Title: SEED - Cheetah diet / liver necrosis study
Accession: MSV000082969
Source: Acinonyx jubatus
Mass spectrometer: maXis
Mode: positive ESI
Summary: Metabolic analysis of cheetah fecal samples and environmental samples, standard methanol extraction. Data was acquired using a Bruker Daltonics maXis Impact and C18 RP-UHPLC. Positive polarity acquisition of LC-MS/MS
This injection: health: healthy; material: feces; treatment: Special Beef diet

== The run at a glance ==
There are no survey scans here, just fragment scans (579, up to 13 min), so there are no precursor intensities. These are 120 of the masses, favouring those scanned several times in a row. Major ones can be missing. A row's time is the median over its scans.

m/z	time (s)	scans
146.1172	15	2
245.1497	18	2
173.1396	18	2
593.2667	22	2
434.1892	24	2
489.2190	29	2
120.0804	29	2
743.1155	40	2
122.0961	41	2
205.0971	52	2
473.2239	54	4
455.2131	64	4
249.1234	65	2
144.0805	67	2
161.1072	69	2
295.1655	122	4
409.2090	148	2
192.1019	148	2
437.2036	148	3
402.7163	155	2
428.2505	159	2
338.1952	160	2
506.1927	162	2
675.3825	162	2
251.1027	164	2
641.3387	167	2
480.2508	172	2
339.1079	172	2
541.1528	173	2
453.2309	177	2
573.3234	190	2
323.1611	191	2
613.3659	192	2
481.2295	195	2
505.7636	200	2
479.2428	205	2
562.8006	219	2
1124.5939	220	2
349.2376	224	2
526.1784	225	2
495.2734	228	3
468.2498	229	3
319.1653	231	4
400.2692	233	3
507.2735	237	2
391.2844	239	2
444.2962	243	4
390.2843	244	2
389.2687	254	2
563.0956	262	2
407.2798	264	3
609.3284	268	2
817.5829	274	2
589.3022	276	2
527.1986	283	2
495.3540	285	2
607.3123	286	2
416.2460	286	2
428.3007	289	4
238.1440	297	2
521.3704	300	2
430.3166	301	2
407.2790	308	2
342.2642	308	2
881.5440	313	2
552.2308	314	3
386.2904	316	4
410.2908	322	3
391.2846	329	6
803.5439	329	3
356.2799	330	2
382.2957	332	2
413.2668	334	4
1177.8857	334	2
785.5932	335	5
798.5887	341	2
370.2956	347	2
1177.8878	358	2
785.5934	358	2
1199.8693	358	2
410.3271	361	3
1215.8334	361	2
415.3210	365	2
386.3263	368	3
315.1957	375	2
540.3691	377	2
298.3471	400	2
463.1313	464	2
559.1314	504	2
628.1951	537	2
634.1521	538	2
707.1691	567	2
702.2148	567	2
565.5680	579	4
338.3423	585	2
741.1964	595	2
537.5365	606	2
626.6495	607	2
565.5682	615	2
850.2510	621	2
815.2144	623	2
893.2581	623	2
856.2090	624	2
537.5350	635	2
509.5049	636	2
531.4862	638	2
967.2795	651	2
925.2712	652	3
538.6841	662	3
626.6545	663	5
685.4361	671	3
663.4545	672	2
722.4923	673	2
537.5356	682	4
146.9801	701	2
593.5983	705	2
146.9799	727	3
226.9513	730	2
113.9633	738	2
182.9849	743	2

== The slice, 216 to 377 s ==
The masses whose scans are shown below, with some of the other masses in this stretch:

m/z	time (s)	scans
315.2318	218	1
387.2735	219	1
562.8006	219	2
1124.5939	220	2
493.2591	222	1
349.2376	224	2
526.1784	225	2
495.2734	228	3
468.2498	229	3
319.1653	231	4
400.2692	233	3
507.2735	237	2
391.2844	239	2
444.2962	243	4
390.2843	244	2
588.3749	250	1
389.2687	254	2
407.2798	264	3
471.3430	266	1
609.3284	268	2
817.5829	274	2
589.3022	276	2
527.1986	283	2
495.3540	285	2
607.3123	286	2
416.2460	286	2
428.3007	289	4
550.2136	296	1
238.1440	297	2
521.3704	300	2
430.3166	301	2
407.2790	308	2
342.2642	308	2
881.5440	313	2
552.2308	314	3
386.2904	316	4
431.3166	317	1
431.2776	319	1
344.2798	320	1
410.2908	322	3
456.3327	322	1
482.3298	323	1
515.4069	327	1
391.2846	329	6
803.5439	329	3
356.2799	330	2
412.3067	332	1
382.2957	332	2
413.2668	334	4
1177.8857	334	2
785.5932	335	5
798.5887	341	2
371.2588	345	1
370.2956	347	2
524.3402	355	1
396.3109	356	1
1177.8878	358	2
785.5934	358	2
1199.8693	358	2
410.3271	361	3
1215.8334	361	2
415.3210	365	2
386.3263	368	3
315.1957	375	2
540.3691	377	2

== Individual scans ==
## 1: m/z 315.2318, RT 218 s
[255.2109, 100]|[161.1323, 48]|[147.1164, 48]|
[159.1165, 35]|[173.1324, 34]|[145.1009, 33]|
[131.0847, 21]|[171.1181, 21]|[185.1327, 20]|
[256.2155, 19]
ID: Ion formula C21H31O2+; adduct and structure open. Confidence 1.00. Likely class: Steroids and steroid derivatives.
Peak formulas, by exact mass: 131.0847 = C10H11+; 145.1009 = C11H13+; 147.1164 = C11H15+; 159.1165 = C12H15+; 161.1323 = C12H17+; 173.1324 = C13H17+; 185.1327 = C14H17+; 255.2109 = C19H27+ loss of C2H4O2

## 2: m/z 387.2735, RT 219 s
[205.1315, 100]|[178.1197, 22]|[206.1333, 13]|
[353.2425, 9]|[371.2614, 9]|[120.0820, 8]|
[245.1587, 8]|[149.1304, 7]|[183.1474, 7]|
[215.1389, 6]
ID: Ion formula probably C20H36N4NaO2+. Confidence 0.78.
Peak formulas, by exact mass: 178.1197 = C9H17NNaO+; 205.1315 = C10H18N2NaO+

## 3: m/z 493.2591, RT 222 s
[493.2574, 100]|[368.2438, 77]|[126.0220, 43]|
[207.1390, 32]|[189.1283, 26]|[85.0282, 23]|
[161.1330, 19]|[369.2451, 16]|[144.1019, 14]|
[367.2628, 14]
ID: Small ions: 144.1019 C7H14NO2+, 85.0282 C4H5O2+.

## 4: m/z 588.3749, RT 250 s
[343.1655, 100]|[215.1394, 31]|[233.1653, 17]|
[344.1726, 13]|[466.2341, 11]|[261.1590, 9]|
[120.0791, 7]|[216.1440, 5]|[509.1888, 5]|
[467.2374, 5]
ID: C31H50N5O6+; most likely C31H49N5O6 as [M+H]+. No structure assigned. Confidence 0.91.
Possible structures for C31H49N5O6 [M+H]+ (probability): CCC(C)C(NC(=O)C(N)Cc1ccccc1)C(=O)NC(C(=O)N1CCCC1C(=O)NC(C(=O)O)C(C)C)C(C)CC (in silico): 0.07; CC(C)CC(NC(=O)C(N)Cc1ccccc1)C(=O)NC(CC(C)C)C(=O)N1CCCC1C(=O)NC(C(=O)O)C(C)C (in silico): 0.05; other: 0.88
Peak formulas, by exact mass: 215.1394 = C10H19N2O3+; 261.1590 = C15H21N2O2+; 343.1655 = C19H23N2O4+; 344.1726 = C19H24N2O4+•

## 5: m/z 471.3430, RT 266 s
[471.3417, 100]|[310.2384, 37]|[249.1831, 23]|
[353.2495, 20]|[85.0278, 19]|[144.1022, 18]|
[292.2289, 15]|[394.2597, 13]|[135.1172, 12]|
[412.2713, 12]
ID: Small ions: 85.0278 C4H5O2+.

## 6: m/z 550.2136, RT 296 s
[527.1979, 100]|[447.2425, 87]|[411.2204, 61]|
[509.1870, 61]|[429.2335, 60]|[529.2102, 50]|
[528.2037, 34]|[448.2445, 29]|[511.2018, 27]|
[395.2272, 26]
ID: Unknown.

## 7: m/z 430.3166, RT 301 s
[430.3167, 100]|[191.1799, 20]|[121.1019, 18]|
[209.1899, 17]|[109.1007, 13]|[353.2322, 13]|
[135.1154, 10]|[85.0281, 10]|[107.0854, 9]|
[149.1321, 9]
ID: Ion formula C23H44NO6+; adduct and structure open. Confidence 0.95. Likely class: Fatty Acyls.
Peak formulas, by exact mass: 85.0281 = C4H5O2+; 107.0854 = C8H11+; 109.1007 = C8H13+; 121.1019 = C9H13+; 149.1321 = C11H17+; 191.1799 = C14H23+; 209.1899 = C14H25O+; 353.2322 = C20H33O5+; 430.3167 = C23H44NO6+ precursor

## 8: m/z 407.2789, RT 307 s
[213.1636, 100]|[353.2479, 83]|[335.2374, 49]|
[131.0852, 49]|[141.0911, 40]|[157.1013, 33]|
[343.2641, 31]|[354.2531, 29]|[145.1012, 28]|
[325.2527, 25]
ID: C24H39O5+; most likely C24H38O5 as [M+H]+. No structure assigned. Confidence 0.87. Likely class: Steroids and steroid derivatives.
Possible structures for C24H38O5 [M+H]+ (probability): CC(CCC(=O)O)C1CCC2C3C(=CC(O)C12C)C1(C)CCC(O)CC1CC3O: 0.10; 3alpha,12beta-Dihydroxy-11-oxo-5beta-cholan-24-oic Acid, CC(CCC(=O)O)C1CCC2C3CCC4CC(O)CCC4(C)C3C(=O)C(O)C12C: 0.06; CC(CCC(=O)O)C1CCC2C3C(O)CC4CC(O)CCC4(C)C3C(=O)CC12C: 0.03; other: 0.81
Peak formulas, by exact mass: 131.0852 = C10H11+; 141.0911 = C8H13O2+; 145.1012 = C11H13+; 157.1013 = C12H13+; 213.1636 = C16H21+; 325.2527 = C23H33O+; 335.2374 = C24H31O+; 353.2479 = C24H33O2+ loss of 3 H2O

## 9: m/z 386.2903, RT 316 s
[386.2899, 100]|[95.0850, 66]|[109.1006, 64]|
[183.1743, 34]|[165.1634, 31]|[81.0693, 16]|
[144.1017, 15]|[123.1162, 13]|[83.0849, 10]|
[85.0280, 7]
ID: C21H40NO5+; most likely C21H39NO5 as [M+H]+. No structure assigned. Confidence 0.85.
Peak formulas, by exact mass: 81.0693 = C6H9+; 83.0849 = C6H11+; 85.0280 = C4H5O2+; 95.0850 = C7H11+; 109.1006 = C8H13+; 123.1162 = C9H15+; 144.1017 = C7H14NO2+; 165.1634 = C12H21+; 183.1743 = C12H23O+; 386.2899 = C21H40NO5+ precursor

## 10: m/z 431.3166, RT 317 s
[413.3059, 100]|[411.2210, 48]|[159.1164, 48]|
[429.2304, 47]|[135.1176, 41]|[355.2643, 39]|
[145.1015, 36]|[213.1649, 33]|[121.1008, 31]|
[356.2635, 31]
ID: Ion formula C27H43O4+; adduct and structure open.

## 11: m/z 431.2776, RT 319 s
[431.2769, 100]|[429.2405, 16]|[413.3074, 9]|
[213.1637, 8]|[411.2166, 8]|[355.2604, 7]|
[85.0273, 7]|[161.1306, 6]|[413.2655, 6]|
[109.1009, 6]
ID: Ion formula C24H40NaO5+; adduct and structure open. This scan alone may not settle the call.

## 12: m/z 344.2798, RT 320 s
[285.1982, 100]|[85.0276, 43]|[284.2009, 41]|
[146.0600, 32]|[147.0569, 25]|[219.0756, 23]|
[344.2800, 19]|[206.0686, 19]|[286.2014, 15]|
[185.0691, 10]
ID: Ion formula probably C19H38NO4+. Much of the strong signal is not assigned to this ion.

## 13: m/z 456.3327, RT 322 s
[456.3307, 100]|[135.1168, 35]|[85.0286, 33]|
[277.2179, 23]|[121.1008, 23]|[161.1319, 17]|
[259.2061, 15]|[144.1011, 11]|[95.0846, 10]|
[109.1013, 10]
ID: CAR 18:2;O2, C25H45NO6, [M+H]+; acylcarnitine by its class-specific fragments.
Peak formulas, by exact mass: 85.0286 = C4H5O2+; 95.0846 = C7H11+; 109.1013 = C8H13+; 121.1008 = C9H13+; 135.1168 = C10H15+; 144.1011 = C7H14NO2+; 161.1319 = C12H17+; 456.3307 = C25H46NO6+ precursor

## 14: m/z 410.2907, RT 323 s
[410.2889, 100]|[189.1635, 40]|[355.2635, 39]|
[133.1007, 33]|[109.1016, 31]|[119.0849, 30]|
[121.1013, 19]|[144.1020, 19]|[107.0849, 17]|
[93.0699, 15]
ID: C23H40NO5+; most likely C23H39NO5 as [M+H]+. No structure assigned. Confidence 0.81.
Peak formulas, by exact mass: 93.0699 = C7H9+; 107.0849 = C8H11+; 109.1016 = C8H13+; 119.0849 = C9H11+; 121.1013 = C9H13+; 133.1007 = C10H13+; 144.1020 = C7H14NO2+; 189.1635 = C14H21+; 410.2889 = C23H40NO5+ precursor

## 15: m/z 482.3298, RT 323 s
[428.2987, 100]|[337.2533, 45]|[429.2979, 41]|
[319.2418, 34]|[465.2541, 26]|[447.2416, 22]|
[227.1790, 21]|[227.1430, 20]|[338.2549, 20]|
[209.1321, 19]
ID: [M+H]+ of C27H47NO4S; a weak lead is CSCCNC(=O)CCC(C)C1CCC2C3C(O)CC4CC(O)CCC4(C)C3CC(O)C12C or something close to it.

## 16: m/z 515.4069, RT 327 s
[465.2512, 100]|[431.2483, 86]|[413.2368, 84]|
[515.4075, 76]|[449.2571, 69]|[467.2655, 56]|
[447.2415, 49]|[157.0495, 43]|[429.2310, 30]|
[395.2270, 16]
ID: Small ions: 157.0495 C7H9O4+.

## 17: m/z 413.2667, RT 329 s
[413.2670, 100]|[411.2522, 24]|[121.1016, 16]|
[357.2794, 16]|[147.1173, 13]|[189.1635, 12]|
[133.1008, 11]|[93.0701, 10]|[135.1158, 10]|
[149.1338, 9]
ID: Ion formula probably C24H38NaO4+. Confidence 0.67.
Peak formulas, by exact mass: 93.0701 = C7H9+; 121.1016 = C9H13+; 133.1008 = C10H13+; 135.1158 = C10H15+; 147.1173 = C11H15+; 189.1635 = C14H21+; 413.2670 = C24H38NaO4+ precursor

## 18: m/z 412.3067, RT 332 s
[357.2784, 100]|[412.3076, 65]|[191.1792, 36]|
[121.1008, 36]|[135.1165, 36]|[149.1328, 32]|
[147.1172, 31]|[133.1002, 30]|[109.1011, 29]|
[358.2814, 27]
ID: Small ions: 135.1165 C10H15+, 121.1008 C9H13+, 109.1011 C8H13+.

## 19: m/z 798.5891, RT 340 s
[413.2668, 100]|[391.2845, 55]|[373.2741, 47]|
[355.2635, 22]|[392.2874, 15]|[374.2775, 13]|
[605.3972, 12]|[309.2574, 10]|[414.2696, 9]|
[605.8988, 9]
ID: Ion formula C48H80NO8+; adduct and structure open. This ion alone may not settle the call. Confidence 0.94.
Peak formulas, by exact mass: 309.2574 = C23H33+; 355.2635 = C24H35O2+; 373.2741 = C24H37O3+; 391.2845 = C24H39O4+; 413.2668 = C26H37O4+

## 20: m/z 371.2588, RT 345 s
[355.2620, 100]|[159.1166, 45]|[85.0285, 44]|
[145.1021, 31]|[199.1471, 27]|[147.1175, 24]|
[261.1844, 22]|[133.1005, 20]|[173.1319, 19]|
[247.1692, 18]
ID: Level 3: related to the [M+H-2H2O]+ ion of 6a,12a-Dihydroxylithocholic acid, CC(CCC(=O)O)C1CCC2C3CC(O)C4CC(O)CCC4(C)C3CC(O)C12C, with -H2 (-2.0157 Da). Ion formula C24H35O3+. The scaffold is a hypothesis.
Peak formulas, by exact mass: 133.1005 = C10H13+; 159.1166 = C12H15+; 173.1319 = C13H17+; 199.1471 = C15H19+; 247.1692 = C16H23O2+; 261.1844 = C17H25O2+

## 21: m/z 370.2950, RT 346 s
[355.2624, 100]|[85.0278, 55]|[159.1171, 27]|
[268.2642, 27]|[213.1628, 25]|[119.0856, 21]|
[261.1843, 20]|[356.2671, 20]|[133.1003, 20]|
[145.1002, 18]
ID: Level 3: CAR 14:1 | C21H39NO4 | [M+H]+.
Peak formulas, by exact mass: 85.0278 = C4H5O2+; 119.0856 = C9H11+; 133.1003 = C10H13+; 145.1002 = C11H13+; 159.1171 = C12H15+

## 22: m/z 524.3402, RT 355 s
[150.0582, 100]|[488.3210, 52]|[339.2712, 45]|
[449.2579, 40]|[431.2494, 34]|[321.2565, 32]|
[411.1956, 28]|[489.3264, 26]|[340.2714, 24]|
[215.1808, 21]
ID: No annotation.

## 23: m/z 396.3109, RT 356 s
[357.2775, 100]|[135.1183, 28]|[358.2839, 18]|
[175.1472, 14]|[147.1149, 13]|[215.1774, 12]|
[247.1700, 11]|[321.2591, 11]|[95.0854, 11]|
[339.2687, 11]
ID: Ion formula probably C23H42NO4+. This ion alone may not settle the call. Much of the strong signal is not assigned to this ion.

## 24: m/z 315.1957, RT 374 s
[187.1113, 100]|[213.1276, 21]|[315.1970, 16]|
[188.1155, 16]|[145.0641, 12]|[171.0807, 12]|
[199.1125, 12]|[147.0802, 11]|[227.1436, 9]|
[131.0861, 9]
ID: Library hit: 1,4a-dimethyl-9-oxo-7-propan-2-yl-3,4,10,10a-tetrahydro-2H-phenanthrene-1-carboxylic acid; C20H26O3; [M+H]+; CC(C)c1ccc2c(c1)C(=O)CC1C(C)(C(=O)O)CCCC21C. Regioisomers cannot be ruled out by MS2.
Peak formulas, by exact mass: 131.0861 = C10H11+; 145.0641 = C10H9O+; 147.0802 = C10H11O+; 171.0807 = C12H11O+; 187.1113 = C13H15O+; 213.1276 = C15H17O+; 315.1970 = C20H27O3+ precursor

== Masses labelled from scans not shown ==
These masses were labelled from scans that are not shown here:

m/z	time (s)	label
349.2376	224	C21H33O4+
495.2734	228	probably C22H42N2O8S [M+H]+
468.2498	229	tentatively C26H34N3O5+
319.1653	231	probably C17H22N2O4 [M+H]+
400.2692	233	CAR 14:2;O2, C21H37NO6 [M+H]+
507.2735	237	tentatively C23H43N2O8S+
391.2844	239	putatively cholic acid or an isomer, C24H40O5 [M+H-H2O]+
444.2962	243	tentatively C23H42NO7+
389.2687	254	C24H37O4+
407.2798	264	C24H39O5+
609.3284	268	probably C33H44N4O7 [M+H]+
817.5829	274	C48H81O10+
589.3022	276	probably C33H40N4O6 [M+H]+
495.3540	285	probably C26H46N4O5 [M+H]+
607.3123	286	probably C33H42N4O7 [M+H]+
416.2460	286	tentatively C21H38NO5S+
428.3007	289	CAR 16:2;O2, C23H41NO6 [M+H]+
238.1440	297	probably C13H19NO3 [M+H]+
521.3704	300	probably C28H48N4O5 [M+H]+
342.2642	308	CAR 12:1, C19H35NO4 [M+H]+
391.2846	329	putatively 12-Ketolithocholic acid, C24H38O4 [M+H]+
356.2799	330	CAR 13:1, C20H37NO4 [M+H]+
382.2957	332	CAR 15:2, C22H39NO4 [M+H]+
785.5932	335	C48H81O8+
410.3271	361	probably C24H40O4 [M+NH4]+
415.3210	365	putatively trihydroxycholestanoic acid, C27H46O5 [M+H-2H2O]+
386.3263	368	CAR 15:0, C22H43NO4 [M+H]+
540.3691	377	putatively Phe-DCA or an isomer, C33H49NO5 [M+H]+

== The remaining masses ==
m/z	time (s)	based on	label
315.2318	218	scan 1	C21H31O2+
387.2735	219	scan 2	tentatively C20H36N4NaO2+
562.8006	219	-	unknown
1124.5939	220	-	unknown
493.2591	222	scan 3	unknown
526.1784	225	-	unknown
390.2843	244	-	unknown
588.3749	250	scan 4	probably C31H49N5O6 [M+H]+
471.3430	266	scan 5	unknown
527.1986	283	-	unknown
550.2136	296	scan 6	unknown
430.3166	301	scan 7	C23H44NO6+
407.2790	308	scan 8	probably C24H38O5 [M+H]+
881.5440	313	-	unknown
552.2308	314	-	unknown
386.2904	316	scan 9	probably C21H39NO5 [M+H]+
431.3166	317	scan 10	probably C27H43O4+
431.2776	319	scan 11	probably C24H40NaO5+
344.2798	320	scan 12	tentatively C19H38NO4+ (the spectrum may be mixed)
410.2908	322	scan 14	probably C23H39NO5 [M+H]+
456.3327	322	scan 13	CAR 18:2;O2, C25H45NO6 [M+H]+
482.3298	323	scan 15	tentatively CSCCNC(=O)CCC(C)C1CCC2C3C(O)CC4CC(O)CCC4(C)C3CC(O)C12C or an isomer, C27H47NO4S [M+H]+
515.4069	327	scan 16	unknown
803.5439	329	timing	probably [2M+Na]+ of the molecule that gives 391.2846 (putatively 12-Ketolithocholic acid)
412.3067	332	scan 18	unknown
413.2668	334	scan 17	tentatively C24H38NaO4+
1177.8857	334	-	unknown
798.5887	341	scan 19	probably C48H80NO8+
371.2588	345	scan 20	C24H35O3+
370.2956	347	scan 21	CAR 14:1, C21H39NO4 [M+H]+
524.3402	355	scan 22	unknown
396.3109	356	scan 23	tentatively C23H42NO4+ (the spectrum may be mixed)
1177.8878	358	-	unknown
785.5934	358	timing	probably [2M+H]+ of the molecule that gives 410.3271 (C24H40O4)
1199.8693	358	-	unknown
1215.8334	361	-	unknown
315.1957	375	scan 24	putatively 1,4a-dimethyl-9-oxo-7-propan-2-yl-3,4,10,10a-tetrahydro-2H-phenanthrene-1-carboxylic acid, C20H26O3 [M+H]+

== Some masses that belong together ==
- At 329 s, 2 masses probably come from one molecule, putatively 12-Ketolithocholic acid (C24H38O4): 391.2846 [M+H]+ and 803.5439 [2M+Na]+.
- At 361 s, 2 masses probably come from one molecule, C24H40O4: 410.3271 [M+NH4]+ and 785.5934 [2M+H]+.